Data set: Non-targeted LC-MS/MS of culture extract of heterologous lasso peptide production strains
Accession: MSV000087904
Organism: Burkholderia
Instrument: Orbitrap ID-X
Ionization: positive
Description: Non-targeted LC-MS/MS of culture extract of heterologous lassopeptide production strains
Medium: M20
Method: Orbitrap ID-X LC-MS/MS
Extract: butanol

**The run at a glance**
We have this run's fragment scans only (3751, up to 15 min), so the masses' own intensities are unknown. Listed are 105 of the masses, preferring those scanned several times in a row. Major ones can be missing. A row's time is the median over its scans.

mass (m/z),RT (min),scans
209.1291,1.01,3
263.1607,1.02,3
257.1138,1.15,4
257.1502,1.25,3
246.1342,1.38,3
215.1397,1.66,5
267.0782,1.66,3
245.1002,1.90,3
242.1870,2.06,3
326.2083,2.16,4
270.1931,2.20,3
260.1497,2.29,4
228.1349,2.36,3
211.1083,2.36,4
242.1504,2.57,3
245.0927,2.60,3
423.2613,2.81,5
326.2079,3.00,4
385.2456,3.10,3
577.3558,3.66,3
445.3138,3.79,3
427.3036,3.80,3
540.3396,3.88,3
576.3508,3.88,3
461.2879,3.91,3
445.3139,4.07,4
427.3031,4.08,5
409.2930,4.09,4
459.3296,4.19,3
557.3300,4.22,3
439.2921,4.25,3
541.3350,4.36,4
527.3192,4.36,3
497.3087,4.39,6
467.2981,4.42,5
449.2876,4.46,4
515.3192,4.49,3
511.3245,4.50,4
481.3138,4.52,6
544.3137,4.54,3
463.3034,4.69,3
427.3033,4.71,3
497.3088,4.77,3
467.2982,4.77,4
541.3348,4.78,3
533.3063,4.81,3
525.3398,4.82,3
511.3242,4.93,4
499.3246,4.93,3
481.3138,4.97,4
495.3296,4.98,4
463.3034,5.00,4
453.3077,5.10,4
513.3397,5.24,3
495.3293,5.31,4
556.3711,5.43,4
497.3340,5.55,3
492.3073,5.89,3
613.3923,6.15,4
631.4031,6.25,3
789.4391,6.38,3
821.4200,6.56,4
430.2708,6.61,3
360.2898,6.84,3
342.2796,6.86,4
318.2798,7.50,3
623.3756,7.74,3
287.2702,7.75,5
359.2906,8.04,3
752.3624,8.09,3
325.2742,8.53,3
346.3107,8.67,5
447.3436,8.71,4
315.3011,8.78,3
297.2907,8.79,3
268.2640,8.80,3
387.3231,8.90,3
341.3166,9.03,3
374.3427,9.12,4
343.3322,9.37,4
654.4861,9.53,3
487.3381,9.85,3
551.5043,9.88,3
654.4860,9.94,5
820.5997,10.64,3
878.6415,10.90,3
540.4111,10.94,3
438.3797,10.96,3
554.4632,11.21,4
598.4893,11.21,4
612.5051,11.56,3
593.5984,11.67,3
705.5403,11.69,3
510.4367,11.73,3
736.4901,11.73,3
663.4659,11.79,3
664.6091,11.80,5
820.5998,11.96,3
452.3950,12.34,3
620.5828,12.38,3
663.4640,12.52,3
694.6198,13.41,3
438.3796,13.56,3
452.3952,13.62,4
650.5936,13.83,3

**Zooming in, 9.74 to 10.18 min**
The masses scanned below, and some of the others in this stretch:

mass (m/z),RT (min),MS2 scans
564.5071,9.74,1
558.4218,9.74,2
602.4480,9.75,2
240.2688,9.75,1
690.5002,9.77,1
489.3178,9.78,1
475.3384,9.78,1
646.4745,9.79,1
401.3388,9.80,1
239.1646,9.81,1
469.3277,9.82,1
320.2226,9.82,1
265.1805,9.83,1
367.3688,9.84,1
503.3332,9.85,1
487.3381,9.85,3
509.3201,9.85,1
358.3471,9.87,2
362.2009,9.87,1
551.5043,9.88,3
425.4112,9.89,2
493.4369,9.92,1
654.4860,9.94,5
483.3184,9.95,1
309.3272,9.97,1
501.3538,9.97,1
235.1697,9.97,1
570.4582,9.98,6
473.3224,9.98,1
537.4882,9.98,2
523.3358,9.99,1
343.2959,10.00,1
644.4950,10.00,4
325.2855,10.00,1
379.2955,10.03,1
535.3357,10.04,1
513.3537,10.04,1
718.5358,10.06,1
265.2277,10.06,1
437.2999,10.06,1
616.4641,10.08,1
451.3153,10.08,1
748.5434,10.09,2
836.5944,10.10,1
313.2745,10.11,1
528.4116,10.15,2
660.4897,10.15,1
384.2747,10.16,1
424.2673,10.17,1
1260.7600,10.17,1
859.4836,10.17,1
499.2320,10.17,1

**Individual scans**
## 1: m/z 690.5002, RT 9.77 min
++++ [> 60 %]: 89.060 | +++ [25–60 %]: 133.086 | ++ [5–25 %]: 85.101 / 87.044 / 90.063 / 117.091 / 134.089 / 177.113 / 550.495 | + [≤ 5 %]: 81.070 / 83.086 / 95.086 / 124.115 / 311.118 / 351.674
C33H72NO13+; most likely C33H68O13 as [M+NH4]+. No structure assigned. Estimated probability 0.93. Likely class: Organooxygen compounds.
Peak assignments: 85.101 = C6H13+; 87.044 = C4H7O2+; 89.060 = C4H9O2+; 117.091 = C6H13O2+; 133.086 = C6H13O3+; 177.113 = C8H17O4+
Candidates for C33H68O13 [M+NH4]+, with the chance of each: CCCCCCCCCOCCOCCOCCOCCOCCOCCOCCOCCOCCOCCOCCOCCO 0.49; other 0.51

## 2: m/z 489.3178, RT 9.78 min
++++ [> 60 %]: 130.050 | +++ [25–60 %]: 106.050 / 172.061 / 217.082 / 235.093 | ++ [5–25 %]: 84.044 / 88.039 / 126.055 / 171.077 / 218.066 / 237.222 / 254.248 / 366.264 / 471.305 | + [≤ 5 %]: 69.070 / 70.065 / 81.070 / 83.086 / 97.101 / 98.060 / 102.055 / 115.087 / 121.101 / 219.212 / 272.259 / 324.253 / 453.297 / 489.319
C24H45N2O8+; most likely C24H44N2O8 as [M+H]+. No structure assigned. Estimated probability 1.00. Likely class: Carboxylic acids and derivatives.
Peak assignments: 70.065 = C4H8N+; 83.086 = C6H11+; 84.044 = C4H6NO+; 88.039 = C3H6NO2+; 106.050 = C3H8NO3+; 126.055 = C6H8NO2+; 130.050 = C5H8NO3+; 171.077 = C7H11N2O3+; 172.061 = C7H10NO4+; 217.082 = C8H13N2O5+; 218.066 = C8H12NO6+; 235.093 = C8H15N2O6+; 237.222 = C16H29O+; 254.248 = C16H32NO+; 272.259 = C16H34NO2+; 324.253 = C19H34NO3+ loss of C5H11NO5; 366.264 = C21H36NO4+ loss of C3H9NO4; 471.305 = C24H43N2O7+ loss of H2O; 489.319 = precursor

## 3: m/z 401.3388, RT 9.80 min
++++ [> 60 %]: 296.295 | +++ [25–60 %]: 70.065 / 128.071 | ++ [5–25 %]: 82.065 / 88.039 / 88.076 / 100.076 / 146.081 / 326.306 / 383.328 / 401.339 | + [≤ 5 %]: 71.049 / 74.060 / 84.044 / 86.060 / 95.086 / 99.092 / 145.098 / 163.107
C22H45N2O4+; most likely C22H44N2O4 as [M+H]+. No structure assigned. Estimated probability 0.99. Likely class: Carboxylic acids and derivatives.
Peak assignments: 70.065 = C4H8N+; 82.065 = C5H8N+; 88.039 = C3H6NO2+; 88.076 = C4H10NO+; 100.076 = C5H10NO+; 128.071 = C6H10NO2+; 146.081 = C6H12NO3+; 296.295 = C19H38NO+ loss of C3H7NO3; 326.306 = C20H40NO2+ loss of C2H5NO2; 383.328 = C22H43N2O3+ loss of H2O; 401.339 = precursor

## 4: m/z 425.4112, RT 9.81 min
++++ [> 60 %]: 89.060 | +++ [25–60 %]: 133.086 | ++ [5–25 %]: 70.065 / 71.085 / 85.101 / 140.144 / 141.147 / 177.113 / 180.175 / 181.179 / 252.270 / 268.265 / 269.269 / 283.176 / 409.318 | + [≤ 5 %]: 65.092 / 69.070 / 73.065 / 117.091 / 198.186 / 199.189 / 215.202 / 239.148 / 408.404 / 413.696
Composition C26H53N2O2+; not identified further. A better scan would help confirm this. Estimated probability 0.97.
Peak assignments: 70.065 = C4H8N+; 71.085 = C5H11+; 85.101 = C6H13+; 140.144 = C9H18N+; 180.175 = C12H22N+; 198.186 = C12H24NO+; 252.270 = C17H34N+ loss of C9H19NO2

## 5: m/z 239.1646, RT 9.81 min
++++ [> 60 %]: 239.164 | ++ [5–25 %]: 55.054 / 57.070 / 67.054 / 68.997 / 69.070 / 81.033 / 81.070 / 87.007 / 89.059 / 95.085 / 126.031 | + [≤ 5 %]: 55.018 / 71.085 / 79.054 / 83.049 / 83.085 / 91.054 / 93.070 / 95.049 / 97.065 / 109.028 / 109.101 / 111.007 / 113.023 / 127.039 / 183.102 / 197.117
Composition C14H23O3+; not identified further. Estimated probability 1.00. Likely class: Pyrans.
Peak assignments: 55.018 = C3H3O+ loss of C11H20O2; 55.054 = C4H7+ loss of C10H16O3; 57.070 = C4H9+ loss of C10H14O3; 67.054 = C5H7+ loss of C9H16O3; 68.997 = C3HO2+ loss of C11H22O; 69.070 = C5H9+ loss of C9H14O3; 71.085 = C5H11+ loss of C9H12O3; 79.054 = C6H7+ loss of C8H16O3; 81.033 = C5H5O+ loss of C9H18O2; 81.070 = C6H9+ loss of C8H14O3; 83.049 = C5H7O+ loss of C9H16O2; 83.085 = C6H11+ loss of C8H12O3; 87.007 = C3H3O3+ loss of C11H20; 91.054 = C7H7+ loss of C7H16O3; 93.070 = C7H9+ loss of C7H14O3; 95.049 = C6H7O+ loss of C8H16O2; 95.085 = C7H11+ loss of C7H12O3; 97.065 = C6H9O+ loss of C8H14O2; 109.028 = C6H5O2+ loss of C8H18O; 109.101 = C8H13+ loss of C6H10O3; 111.007 = C5H3O3+ loss of C9H20; 113.023 = C5H5O3+ loss of C9H18; 126.031 = C6H6O3+•; 127.039 = C6H7O3+ loss of C8H16; 183.102 = C10H15O3+ loss of C4H8; 197.117 = C11H17O3+ loss of C3H6; 239.164 = precursor

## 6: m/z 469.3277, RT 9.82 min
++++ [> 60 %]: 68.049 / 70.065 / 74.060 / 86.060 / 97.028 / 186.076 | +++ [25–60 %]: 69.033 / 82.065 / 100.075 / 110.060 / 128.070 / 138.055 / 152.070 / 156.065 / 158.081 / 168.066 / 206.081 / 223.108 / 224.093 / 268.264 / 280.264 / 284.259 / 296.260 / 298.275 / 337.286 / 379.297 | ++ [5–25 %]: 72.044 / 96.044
Best ion formula, uncertain: C25H45N2O6+. Estimated probability 0.63.
Peak assignments: 68.049 = C4H6N+; 69.033 = C4H5O+; 70.065 = C4H8N+; 72.044 = C3H6NO+; 74.060 = C3H8NO+; 82.065 = C5H8N+; 86.060 = C4H8NO+; 96.044 = C5H6NO+; 97.028 = C5H5O2+; 100.075 = C5H10NO+; 110.060 = C6H8NO+; 128.070 = C6H10NO2+; 138.055 = C7H8NO2+; 152.070 = C8H10NO2+; 156.065 = C7H10NO3+; 158.081 = C7H12NO3+; 168.066 = C8H10NO3+; 186.076 = C8H12NO4+; 206.081 = C11H12NO3+; 223.108 = C11H15N2O3+; 224.093 = C11H14NO4+; 268.264 = C17H34NO+; 280.264 = C18H34NO+ loss of C7H11NO5; 284.259 = C17H34NO2+ loss of C8H11NO4; 296.260 = C18H34NO2+ loss of C7H11NO4; 298.275 = C18H36NO2+ loss of C7H9NO4; 337.286 = C20H37N2O2+ loss of C5H8O4; 379.297 = C22H39N2O3+ loss of C3H6O3

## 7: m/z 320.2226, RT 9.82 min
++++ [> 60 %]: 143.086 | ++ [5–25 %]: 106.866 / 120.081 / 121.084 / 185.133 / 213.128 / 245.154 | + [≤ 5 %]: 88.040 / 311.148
Composition C19H30NO3+; not identified further. Estimated probability 0.90.
Peak assignments: 120.081 = C8H10N+; 143.086 = C11H11+ loss of C8H19NO3; 185.133 = C14H17+ loss of C5H13NO3; 245.154 = C16H21O2+ loss of C3H9NO

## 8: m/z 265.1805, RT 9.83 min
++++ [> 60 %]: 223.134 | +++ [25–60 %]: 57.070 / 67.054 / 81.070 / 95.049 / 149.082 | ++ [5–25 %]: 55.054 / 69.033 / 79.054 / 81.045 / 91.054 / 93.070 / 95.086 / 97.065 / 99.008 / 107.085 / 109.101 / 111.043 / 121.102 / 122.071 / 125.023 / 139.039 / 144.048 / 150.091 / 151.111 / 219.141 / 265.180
Composition C16H25O3+; not identified further. Estimated probability 0.98.
Peak assignments: 55.054 = C4H7+; 57.070 = C4H9+; 67.054 = C5H7+ loss of C11H18O3; 69.033 = C4H5O+ loss of C12H20O2; 79.054 = C6H7+ loss of C10H18O3; 81.070 = C6H9+ loss of C10H16O3; 91.054 = C7H7+ loss of C9H18O3; 93.070 = C7H9+ loss of C9H16O3; 95.049 = C6H7O+ loss of C10H18O2; 95.086 = C7H11+ loss of C9H14O3; 97.065 = C6H9O+ loss of C10H16O2; 99.008 = C4H3O3+ loss of C12H22; 107.085 = C8H11+ loss of C8H14O3; 109.101 = C8H13+ loss of C8H12O3; 111.043 = C6H7O2+ loss of C10H18O; 121.102 = C9H13+ loss of C7H12O3; 125.023 = C6H5O3+ loss of C10H20; 139.039 = C7H7O3+ loss of C9H18; 151.111 = C10H15O+ loss of C6H10O2; 223.134 = C13H19O3+ loss of C3H6; 265.180 = precursor

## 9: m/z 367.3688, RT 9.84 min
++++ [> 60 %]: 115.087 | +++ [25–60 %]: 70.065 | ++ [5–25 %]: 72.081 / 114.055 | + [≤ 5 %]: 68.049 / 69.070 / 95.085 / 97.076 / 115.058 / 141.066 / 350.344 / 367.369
C23H47N2O+; most likely C23H46N2O as [M+H]+. No structure assigned. Estimated probability 0.78.
Peak assignments: 70.065 = C4H8N+; 72.081 = C4H10N+; 115.087 = C5H11N2O+; 367.369 = precursor

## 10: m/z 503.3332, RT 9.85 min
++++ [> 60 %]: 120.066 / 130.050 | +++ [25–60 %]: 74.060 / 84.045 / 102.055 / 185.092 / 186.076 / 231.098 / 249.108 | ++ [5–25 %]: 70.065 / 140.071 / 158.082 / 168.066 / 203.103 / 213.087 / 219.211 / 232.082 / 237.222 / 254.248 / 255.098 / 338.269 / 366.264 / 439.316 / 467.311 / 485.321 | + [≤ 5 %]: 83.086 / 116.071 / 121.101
C25H47N2O8+; most likely C25H46N2O8 as [M+H]+. No structure assigned. Estimated probability 0.99. Likely class: Carboxylic acids and derivatives.
Peak assignments: 70.065 = C4H8N+; 74.060 = C3H8NO+; 83.086 = C6H11+; 84.045 = C4H6NO+; 102.055 = C4H8NO2+; 120.066 = C4H10NO3+; 130.050 = C5H8NO3+; 140.071 = C7H10NO2+; 158.082 = C7H12NO3+; 168.066 = C8H10NO3+; 185.092 = C8H13N2O3+; 186.076 = C8H12NO4+; 203.103 = C8H15N2O4+; 213.087 = C9H13N2O4+; 219.211 = C16H27+; 231.098 = C9H15N2O5+; 232.082 = C9H14NO6+; 237.222 = C16H29O+; 249.108 = C9H17N2O6+; 254.248 = C16H32NO+; 255.098 = C11H15N2O5+; 338.269 = C20H36NO3+ loss of C5H11NO5; 366.264 = C21H36NO4+ loss of C4H11NO4; 439.316 = C24H43N2O5+ loss of CH2O2 + H2O; 467.311 = C25H43N2O6+ loss of 2 H2O; 485.321 = C25H45N2O7+ loss of H2O

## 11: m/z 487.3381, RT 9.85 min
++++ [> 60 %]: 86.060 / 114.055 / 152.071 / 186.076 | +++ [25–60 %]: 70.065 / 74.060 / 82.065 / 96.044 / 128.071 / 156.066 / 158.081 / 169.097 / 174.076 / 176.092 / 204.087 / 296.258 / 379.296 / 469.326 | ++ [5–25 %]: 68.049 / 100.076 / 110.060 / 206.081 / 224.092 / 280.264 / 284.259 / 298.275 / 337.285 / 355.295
Best ion formula, uncertain: C25H47N2O7+. Estimated probability 0.77.
Peak assignments: 68.049 = C4H6N+; 70.065 = C4H8N+; 74.060 = C3H8NO+; 82.065 = C5H8N+; 86.060 = C4H8NO+; 96.044 = C5H6NO+; 100.076 = C5H10NO+; 110.060 = C6H8NO+; 114.055 = C5H8NO2+; 128.071 = C6H10NO2+; 152.071 = C8H10NO2+; 156.066 = C7H10NO3+; 158.081 = C7H12NO3+; 169.097 = C8H13N2O2+; 174.076 = C7H12NO4+; 176.092 = C7H14NO4+; 186.076 = C8H12NO4+; 204.087 = C8H14NO5+; 206.081 = C11H12NO3+; 224.092 = C11H14NO4+; 280.264 = C18H34NO+; 284.259 = C17H34NO2+; 296.258 = C18H34NO2+ loss of C7H13NO5; 298.275 = C18H36NO2+ loss of C7H11NO5; 337.285 = C20H37N2O2+ loss of C5H10O5; 355.295 = C20H39N2O3+ loss of C5H8O4; 379.296 = C22H39N2O3+ loss of C3H8O4; 469.326 = C25H45N2O6+ loss of H2O

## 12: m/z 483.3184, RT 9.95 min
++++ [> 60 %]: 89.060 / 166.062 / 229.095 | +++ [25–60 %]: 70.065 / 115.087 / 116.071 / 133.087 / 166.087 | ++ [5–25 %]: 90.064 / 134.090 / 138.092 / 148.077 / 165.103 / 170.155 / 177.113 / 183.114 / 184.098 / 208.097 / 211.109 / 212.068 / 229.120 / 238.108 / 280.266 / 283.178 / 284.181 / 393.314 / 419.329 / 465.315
By mass alone: 138.092 C8H12NO+, 133.087 C6H13O3+, 116.071 C5H10NO2+, 115.087 C5H11N2O+, 89.060 C4H9O2+, 70.065 C4H8N+.

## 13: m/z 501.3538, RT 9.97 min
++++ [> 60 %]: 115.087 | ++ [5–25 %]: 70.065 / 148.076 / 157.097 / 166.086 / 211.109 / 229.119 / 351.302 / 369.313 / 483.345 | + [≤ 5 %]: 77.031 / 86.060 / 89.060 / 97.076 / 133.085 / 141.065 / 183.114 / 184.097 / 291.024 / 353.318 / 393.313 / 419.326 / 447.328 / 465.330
Composition C26H49N2O7+; not identified further. Estimated probability 0.94.
Peak assignments: 70.065 = C4H8N+; 115.087 = C5H11N2O+; 141.065 = C6H9N2O2+; 148.076 = C9H10NO+; 157.097 = C7H13N2O2+; 166.086 = C9H12NO2+; 211.109 = C10H15N2O3+; 229.119 = C10H17N2O4+; 351.302 = C21H39N2O2+ loss of C5H10O5; 369.313 = C21H41N2O3+ loss of C5H8O4; 483.345 = C26H47N2O6+ loss of H2O

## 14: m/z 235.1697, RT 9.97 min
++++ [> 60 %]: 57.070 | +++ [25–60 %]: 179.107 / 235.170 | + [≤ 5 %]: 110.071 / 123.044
Composition C15H23O2+; not identified further. Estimated probability 1.00.
Peak assignments: 57.070 = C4H9+ loss of C11H14O2; 123.044 = C7H7O2+ loss of C8H16; 179.107 = C11H15O2+ loss of C4H8; 235.170 = precursor

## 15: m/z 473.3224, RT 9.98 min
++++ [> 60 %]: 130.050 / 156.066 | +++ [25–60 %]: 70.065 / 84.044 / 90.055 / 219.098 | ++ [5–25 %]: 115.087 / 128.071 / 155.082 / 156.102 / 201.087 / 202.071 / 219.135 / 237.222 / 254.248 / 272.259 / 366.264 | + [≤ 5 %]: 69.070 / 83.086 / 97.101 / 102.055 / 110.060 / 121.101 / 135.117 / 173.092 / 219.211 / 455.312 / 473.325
C24H45N2O7+; most likely C24H44N2O7 as [M+H]+. No structure assigned. Estimated probability 0.99. Likely class: Carboxylic acids and derivatives.
Peak assignments: 70.065 = C4H8N+; 84.044 = C4H6NO+; 90.055 = C3H8NO2+; 102.055 = C4H8NO2+; 110.060 = C6H8NO+; 115.087 = C5H11N2O+; 128.071 = C6H10NO2+; 130.050 = C5H8NO3+; 155.082 = C7H11N2O2+; 156.066 = C7H10NO3+; 156.102 = C8H14NO2+; 201.087 = C8H13N2O4+; 202.071 = C8H12NO5+; 219.098 = C8H15N2O5+; 219.135 = C9H19N2O4+; 219.211 = C16H27+; 237.222 = C16H29O+; 254.248 = C16H32NO+; 272.259 = C16H34NO2+; 366.264 = C21H36NO4+ loss of C3H9NO3; 473.325 = precursor
Candidates for C24H44N2O7 [M+H]+, with the chance of each: CCCCCCCCCCCCCC(O)CC(=O)NC(CCC(=O)NC(C)C(=O)O)C(=O)O (in silico) 0.11; other 0.89

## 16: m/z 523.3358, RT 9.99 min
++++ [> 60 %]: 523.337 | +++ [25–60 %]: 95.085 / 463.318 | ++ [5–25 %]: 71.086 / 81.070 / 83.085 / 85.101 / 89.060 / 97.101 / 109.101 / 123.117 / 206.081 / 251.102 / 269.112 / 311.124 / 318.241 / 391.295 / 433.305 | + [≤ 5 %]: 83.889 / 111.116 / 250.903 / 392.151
Composition C26H48N2NaO7+; not identified further. This ion alone may not settle the call. Estimated probability 0.92.
Peak assignments: 71.086 = C5H11+; 81.070 = C6H9+; 83.085 = C6H11+; 85.101 = C6H13+; 95.085 = C7H11+; 97.101 = C7H13+; 109.101 = C8H13+; 111.116 = C8H15+; 123.117 = C9H15+; 206.081 = C11H12NO3+; 269.112 = C12H17N2O5+; 318.241 = C18H33NNaO2+; 463.318 = C26H43N2O5+; 523.337 = precursor

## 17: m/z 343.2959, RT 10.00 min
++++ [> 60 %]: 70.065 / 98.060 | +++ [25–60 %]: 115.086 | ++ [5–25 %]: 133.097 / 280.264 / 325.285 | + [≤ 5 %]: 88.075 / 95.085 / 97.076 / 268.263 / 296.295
Composition C19H39N2O3+; not identified further. Estimated probability 1.00.
Peak assignments: 70.065 = C4H8N+; 98.060 = C5H8NO+; 115.086 = C5H11N2O+; 133.097 = C5H13N2O2+; 268.263 = C17H34NO+ loss of C2H5NO2; 280.264 = C18H34NO+ loss of CH5NO2; 325.285 = C19H37N2O2+ loss of H2O

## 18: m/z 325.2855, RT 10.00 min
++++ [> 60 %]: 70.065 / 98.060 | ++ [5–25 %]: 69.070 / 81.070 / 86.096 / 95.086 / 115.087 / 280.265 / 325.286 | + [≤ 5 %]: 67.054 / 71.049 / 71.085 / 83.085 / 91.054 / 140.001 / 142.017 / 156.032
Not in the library, but it fragments like Ornithine-C14:0 (CCCCCCCCCCCCCC(=O)NC(CCCN)C(=O)O) offset by -18.0106 = -H2O. Ion formula C19H37N2O2+. Probably water lost: an anhydro form, or an in-source dehydration ion of the same compound; the site is not known. Treat the relationship as a lead only.
Peak assignments: 67.054 = C5H7+; 69.070 = C5H9+; 70.065 = C4H8N+; 71.049 = C4H7O+; 71.085 = C5H11+; 81.070 = C6H9+; 95.086 = C7H11+; 98.060 = C5H8NO+; 115.087 = C5H11N2O+; 325.286 = precursor

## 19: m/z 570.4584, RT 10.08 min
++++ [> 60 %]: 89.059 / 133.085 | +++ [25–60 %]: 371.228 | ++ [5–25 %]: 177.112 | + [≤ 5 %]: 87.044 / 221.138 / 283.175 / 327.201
C29H64NO9+; most likely C29H60O9 as [M+NH4]+. No structure assigned. Estimated probability 0.96. Likely class: Organooxygen compounds.
Peak assignments: 89.059 = C4H9O2+; 133.085 = C6H13O3+; 177.112 = C8H17O4+; 283.175 = C12H27O7+; 371.228 = C16H35O9+ loss of C13H29N
Candidates for C29H60O9 [M+NH4]+, with the chance of each: CCCCCCCCCCCC(C)OCCOCCOCCOCCOCCOCCOCCOCCO 0.26; CCCCCCCCCCCCCOCCOCCOCCOCCOCCOCCOCCOCCO 0.14; CCCCCCCCCCC(CC)OCCOCCOCCOCCOCCOCCOCCOCCO (in silico) 0.04; CCCCCCC(CCCCCC)OCCOCCOCCOCCOCCOCCOCCOCCO (in silico) 0.03; other 0.53

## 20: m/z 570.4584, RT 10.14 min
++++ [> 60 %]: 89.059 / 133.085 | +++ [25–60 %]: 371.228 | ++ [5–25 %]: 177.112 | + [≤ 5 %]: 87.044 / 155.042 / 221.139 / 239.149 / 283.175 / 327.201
C29H64NO9+; most likely C29H60O9 as [M+NH4]+. No structure assigned. Estimated probability 0.96. Likely class: Organooxygen compounds.
Peak assignments: 87.044 = C4H7O2+; 89.059 = C4H9O2+; 133.085 = C6H13O3+; 177.112 = C8H17O4+; 283.175 = C12H27O7+; 327.201 = C14H31O8+; 371.228 = C16H35O9+ loss of C13H29N
Candidates for C29H60O9 [M+NH4]+, with the chance of each: CCCCCCCCCCCC(C)OCCOCCOCCOCCOCCOCCOCCOCCO 0.26; CCCCCCCCCCCCCOCCOCCOCCOCCOCCOCCOCCOCCO 0.14; CCCCCCCCCCC(CC)OCCOCCOCCOCCOCCOCCOCCOCCO (in silico) 0.04; CCCCCCC(CCCCCC)OCCOCCOCCOCCOCCOCCOCCOCCO (in silico) 0.03; other 0.53

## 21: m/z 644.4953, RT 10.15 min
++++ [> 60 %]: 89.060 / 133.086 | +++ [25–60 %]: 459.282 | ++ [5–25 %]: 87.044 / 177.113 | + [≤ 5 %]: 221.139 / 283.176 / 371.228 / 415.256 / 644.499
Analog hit: Polidocanol | CCCCCCCCCCCCOCCOCCOCCOCCOCCOCCOCCOCCOCCO | [M+NH4]+ | delta +44.0262 | +C2H4O. That gives C32H66O11 ([M+NH4]+). The link is tentative.
Peak assignments: 87.044 = C4H7O2+; 89.060 = C4H9O2+; 133.086 = C6H13O3+; 177.113 = C8H17O4+; 221.139 = C10H21O5+; 283.176 = C12H27O7+; 371.228 = C16H35O9+; 459.282 = C20H43O11+ loss of C12H27N; 644.499 = precursor

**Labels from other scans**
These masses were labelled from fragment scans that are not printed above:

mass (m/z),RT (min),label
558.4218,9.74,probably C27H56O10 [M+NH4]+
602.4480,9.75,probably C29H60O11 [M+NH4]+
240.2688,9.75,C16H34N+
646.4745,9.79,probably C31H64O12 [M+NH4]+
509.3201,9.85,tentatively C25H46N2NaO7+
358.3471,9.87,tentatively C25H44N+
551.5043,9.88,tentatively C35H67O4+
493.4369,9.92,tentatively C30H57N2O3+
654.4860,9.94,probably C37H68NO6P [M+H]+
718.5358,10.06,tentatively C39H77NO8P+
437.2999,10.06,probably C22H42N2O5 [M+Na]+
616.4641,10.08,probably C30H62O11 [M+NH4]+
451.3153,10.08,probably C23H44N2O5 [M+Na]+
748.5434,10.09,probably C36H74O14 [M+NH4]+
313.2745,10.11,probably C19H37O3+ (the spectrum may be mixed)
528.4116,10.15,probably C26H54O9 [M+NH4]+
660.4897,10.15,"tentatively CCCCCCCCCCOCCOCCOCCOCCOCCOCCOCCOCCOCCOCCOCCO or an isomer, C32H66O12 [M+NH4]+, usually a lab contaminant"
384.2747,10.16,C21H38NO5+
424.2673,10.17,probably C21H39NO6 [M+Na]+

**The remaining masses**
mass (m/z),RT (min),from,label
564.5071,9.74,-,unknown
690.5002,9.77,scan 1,probably C33H68O13 [M+NH4]+
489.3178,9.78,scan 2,probably C24H44N2O8 [M+H]+
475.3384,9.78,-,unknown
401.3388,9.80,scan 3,probably C22H44N2O4 [M+H]+
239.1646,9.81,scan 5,C14H23O3+
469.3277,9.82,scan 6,tentatively C25H45N2O6+
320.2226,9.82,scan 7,C19H30NO3+
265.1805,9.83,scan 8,C16H25O3+
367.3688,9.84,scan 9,probably C23H46N2O [M+H]+
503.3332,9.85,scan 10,probably C25H46N2O8 [M+H]+
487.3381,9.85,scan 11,tentatively C25H47N2O7+
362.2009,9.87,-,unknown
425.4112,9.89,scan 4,probably C26H53N2O2+
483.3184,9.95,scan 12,unknown
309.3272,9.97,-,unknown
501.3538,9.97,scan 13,C26H49N2O7+
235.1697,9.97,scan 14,C15H23O2+
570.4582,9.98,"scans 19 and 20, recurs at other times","probably C29H60O9 [M+NH4]+ (perhaps background, or a peak's tail)"
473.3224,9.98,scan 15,probably C24H44N2O7 [M+H]+
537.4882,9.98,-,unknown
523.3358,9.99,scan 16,probably C26H48N2NaO7+
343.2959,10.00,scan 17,C19H39N2O3+
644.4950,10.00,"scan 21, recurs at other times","probably C32H66O11 [M+NH4]+ (perhaps background, or a peak's tail)"
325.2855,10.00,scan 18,C19H37N2O2+
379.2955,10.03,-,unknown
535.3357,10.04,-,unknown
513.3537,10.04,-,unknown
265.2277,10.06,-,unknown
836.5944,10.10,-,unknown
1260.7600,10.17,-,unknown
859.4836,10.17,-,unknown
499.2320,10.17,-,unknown